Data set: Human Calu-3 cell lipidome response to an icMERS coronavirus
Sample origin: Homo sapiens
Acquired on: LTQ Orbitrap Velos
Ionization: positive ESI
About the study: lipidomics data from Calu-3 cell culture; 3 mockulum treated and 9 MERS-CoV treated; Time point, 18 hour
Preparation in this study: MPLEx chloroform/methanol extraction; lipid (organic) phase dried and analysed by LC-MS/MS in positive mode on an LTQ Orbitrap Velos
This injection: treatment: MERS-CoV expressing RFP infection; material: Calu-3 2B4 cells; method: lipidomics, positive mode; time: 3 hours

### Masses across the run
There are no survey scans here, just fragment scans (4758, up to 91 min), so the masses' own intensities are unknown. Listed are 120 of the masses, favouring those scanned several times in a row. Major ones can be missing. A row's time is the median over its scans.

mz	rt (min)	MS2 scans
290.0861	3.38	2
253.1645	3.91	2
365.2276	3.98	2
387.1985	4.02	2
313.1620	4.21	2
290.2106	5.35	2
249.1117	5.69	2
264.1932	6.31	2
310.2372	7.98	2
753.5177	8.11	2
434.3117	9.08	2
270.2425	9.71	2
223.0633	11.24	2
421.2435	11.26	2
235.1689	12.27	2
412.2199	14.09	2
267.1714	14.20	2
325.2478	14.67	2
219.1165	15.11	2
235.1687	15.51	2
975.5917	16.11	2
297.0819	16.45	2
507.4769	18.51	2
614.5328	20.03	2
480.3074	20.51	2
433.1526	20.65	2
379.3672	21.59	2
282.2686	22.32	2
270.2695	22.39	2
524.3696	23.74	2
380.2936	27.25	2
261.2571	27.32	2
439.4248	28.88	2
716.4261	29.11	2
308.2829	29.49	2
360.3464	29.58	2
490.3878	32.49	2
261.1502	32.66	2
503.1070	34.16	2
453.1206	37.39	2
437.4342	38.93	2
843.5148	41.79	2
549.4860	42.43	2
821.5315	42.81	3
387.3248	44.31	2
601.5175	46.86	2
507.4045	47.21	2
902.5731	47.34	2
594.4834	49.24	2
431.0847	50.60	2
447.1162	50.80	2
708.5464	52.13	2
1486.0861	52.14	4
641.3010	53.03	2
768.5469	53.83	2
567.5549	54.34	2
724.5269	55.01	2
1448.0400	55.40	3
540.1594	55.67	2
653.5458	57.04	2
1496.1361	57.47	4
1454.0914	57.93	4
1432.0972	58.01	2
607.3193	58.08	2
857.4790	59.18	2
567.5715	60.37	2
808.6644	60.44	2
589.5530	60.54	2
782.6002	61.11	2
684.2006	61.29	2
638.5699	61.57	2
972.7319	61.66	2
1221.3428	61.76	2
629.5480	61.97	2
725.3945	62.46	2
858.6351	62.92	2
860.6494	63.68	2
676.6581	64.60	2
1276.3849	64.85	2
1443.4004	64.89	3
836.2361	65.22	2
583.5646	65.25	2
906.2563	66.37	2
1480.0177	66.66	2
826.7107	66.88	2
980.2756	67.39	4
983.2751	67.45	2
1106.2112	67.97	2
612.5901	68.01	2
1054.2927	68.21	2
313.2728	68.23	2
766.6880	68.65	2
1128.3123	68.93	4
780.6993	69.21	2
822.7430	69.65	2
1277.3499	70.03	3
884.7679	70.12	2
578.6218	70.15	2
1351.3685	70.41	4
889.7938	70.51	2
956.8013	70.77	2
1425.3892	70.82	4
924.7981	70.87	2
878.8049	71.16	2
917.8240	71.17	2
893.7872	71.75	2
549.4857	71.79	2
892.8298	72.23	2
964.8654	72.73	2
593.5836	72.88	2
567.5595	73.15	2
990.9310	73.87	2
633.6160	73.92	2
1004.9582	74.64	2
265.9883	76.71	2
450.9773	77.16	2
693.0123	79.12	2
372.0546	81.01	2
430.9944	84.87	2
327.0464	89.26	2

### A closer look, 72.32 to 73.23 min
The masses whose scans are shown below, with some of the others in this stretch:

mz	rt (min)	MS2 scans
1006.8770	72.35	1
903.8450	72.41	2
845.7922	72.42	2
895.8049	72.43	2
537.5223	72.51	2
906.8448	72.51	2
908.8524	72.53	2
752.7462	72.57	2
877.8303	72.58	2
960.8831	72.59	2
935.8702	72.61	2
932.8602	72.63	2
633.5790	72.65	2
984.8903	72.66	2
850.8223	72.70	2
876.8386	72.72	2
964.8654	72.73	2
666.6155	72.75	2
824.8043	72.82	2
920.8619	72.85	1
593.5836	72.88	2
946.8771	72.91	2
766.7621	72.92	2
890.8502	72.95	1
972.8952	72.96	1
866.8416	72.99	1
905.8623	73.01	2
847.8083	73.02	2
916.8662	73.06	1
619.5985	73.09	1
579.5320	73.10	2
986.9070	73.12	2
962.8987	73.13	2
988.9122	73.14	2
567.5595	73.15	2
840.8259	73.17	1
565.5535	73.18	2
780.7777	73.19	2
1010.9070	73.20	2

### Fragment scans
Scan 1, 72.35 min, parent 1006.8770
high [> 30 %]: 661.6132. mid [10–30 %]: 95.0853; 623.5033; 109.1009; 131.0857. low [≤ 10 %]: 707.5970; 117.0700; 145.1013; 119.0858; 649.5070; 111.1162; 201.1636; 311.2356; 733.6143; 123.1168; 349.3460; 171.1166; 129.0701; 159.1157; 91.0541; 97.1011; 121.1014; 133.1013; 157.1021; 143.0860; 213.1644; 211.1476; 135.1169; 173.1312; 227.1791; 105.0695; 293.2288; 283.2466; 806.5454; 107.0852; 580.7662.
Lipid: TG 62:7 (C65H112O6, [M+NH4]+). Sum composition; the individual chains are not resolved.
Peak formulas, by exact mass: 733.6143 C49H81O4+; 707.5970 C47H79O4+; 661.6132 C43H81O4+; 623.5033 C41H67O4+; 349.3460 C24H45O+; 227.1791 C17H23+; 213.1644 C16H21+; 211.1476 C16H19+; 201.1636 C15H21+; 171.1166 C13H15+; 157.1021 C12H13+; 145.1013 C11H13+; 143.0860 C11H11+; 135.1169 C10H15+; 133.1013 C10H13+; 131.0857 C10H11+; 129.0701 C10H9+; 123.1168 C9H15+; 121.1014 C9H13+; 119.0858 C9H11+; 117.0700 C9H9+; 111.1162 C8H15+; 109.1009 C8H13+; 107.0852 C8H11+; 105.0695 C8H9+; 97.1011 C7H13+; 95.0853 C7H11+; 91.0541 C7H7+

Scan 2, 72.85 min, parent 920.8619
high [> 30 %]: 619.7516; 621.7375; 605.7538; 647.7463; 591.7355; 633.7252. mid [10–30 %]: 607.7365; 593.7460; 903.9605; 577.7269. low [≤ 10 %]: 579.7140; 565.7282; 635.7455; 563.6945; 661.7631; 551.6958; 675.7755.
Tentative composition C58H114NO6+.

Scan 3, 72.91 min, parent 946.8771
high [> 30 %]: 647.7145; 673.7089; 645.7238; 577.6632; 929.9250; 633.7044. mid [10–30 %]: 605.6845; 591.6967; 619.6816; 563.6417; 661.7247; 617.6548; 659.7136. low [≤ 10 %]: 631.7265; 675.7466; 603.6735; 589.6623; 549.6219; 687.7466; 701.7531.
Tentative composition C60H116NO6+.

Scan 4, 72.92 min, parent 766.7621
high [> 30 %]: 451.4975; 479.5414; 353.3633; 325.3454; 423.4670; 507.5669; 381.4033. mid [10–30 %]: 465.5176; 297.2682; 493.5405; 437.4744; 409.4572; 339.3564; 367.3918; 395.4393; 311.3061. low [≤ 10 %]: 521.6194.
Tentative composition C49H100NO4+.

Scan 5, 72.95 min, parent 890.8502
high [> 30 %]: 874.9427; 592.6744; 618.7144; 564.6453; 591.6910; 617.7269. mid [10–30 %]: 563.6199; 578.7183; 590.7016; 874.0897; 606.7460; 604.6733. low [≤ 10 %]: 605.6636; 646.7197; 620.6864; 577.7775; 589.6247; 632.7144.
Tentative composition C57H112NO5+. A better scan would help confirm this.

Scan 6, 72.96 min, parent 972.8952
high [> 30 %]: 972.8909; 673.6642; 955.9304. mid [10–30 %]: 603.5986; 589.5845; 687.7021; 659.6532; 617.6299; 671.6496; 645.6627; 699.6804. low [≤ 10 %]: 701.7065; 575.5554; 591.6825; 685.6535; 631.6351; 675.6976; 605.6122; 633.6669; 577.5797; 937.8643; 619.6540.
The ion is C62H118NO6+. A better scan would help confirm this.

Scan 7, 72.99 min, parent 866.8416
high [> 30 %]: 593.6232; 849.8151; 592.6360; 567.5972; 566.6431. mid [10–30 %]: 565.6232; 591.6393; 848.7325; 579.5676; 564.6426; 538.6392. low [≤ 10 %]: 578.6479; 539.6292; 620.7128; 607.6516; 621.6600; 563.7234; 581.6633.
Tentative composition C55H110NO5+. What was isolated is the M+2 isotope of that ion. (p = 0.61)

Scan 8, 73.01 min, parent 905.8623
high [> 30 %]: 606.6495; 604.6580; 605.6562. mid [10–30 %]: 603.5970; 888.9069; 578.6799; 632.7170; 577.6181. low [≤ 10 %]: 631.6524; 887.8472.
Tentative composition C57H113N2O5+. A better scan would help confirm this.

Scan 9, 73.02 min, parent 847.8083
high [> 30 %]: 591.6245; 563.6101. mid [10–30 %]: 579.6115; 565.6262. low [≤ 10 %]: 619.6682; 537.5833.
Tentative composition C55H107O5+. A better scan would help confirm this.

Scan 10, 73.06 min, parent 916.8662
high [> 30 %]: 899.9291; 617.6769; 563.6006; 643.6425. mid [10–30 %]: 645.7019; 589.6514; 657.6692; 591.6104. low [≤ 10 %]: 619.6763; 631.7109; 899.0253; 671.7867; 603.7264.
Tentative composition C59H114NO5+.

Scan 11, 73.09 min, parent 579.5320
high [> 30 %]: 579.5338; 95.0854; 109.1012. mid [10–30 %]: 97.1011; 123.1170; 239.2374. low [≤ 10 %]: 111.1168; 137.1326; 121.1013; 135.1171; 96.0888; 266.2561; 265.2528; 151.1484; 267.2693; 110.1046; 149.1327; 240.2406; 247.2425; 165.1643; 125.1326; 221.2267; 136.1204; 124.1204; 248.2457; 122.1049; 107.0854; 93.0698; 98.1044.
Tentative composition C37H71O4+.
Peak formulas, by exact mass: 579.5338 precursor; 267.2693 C18H35O+; 265.2528 C18H33O+; 247.2425 C18H31+; 239.2374 C16H31O+; 221.2267 C16H29+; 165.1643 C12H21+; 151.1484 C11H19+; 149.1327 C11H17+; 137.1326 C10H17+; 135.1171 C10H15+; 125.1326 C9H17+; 123.1170 C9H15+; 121.1013 C9H13+; 111.1168 C8H15+; 109.1012 C8H13+; 107.0854 C8H11+; 97.1011 C7H13+; 95.0854 C7H11+; 93.0698 C7H9+

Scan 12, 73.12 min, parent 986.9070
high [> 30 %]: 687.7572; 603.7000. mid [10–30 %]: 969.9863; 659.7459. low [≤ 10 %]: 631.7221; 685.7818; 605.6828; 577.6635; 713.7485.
The ion is C63H120NO6+. A better scan would help confirm this.

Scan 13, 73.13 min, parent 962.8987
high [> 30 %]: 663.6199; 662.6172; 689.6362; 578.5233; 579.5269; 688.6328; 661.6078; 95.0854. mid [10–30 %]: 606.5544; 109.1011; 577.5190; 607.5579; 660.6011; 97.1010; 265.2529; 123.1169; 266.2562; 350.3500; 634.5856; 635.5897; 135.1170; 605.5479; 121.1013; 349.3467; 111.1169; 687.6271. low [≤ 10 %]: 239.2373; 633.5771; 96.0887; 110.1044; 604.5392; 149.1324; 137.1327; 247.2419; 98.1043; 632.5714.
Tentative composition C61H118NO6+. What was isolated is the M+2 isotope of that ion.

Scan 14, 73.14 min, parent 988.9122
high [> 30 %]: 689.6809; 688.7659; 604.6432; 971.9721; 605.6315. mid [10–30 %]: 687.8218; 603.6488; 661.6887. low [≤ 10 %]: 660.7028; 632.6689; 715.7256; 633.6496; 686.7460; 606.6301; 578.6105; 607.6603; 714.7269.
Tentative composition C63H120NO6+. What was isolated is the M+2 isotope of that ion.

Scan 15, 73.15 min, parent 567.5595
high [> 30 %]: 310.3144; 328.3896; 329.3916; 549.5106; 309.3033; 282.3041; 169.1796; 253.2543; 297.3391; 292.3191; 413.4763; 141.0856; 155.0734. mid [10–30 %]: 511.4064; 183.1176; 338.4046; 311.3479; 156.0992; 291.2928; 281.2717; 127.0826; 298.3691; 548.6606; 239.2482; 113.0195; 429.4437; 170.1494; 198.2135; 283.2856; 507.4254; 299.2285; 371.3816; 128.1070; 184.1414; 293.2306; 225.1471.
Tentative composition C39H71N2+. A better scan would help confirm this.

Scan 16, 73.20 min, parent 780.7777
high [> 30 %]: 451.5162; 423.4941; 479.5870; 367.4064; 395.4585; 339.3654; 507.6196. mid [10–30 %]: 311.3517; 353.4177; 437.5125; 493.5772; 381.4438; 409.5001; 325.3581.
Tentative composition C50H102NO4+. A better scan would help confirm this.

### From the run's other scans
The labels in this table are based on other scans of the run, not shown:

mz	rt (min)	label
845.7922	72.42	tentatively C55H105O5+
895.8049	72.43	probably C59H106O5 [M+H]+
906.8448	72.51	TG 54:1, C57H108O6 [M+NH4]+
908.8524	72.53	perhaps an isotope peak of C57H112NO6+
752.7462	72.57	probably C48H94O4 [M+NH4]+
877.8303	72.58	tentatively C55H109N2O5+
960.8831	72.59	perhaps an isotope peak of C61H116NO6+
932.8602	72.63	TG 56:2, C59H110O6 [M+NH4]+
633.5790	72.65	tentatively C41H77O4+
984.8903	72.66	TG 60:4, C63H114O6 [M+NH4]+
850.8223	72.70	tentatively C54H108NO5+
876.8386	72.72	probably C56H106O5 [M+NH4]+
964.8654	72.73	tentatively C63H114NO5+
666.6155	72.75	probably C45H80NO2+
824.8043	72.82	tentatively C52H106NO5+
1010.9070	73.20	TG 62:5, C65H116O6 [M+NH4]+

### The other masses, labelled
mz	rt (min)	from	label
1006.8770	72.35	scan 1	TG 62:7, C65H112O6 [M+NH4]+
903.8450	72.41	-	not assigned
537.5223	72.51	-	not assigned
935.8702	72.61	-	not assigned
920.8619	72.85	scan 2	tentatively C58H114NO6+
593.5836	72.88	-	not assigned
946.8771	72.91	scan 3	tentatively C60H116NO6+
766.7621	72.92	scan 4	tentatively C49H100NO4+
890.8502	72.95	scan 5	tentatively C57H112NO5+
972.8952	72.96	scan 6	probably C62H118NO6+
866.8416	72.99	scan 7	perhaps an isotope peak of C55H110NO5+
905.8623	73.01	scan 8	tentatively C57H113N2O5+
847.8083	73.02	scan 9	tentatively C55H107O5+
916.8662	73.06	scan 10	tentatively C59H114NO5+
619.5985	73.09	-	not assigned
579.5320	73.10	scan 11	tentatively C37H71O4+
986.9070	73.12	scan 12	probably C63H120NO6+
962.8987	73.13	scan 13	perhaps an isotope peak of C61H118NO6+
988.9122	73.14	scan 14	perhaps an isotope peak of C63H120NO6+
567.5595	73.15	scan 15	tentatively C39H71N2+
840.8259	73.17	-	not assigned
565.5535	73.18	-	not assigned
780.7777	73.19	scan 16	tentatively C50H102NO4+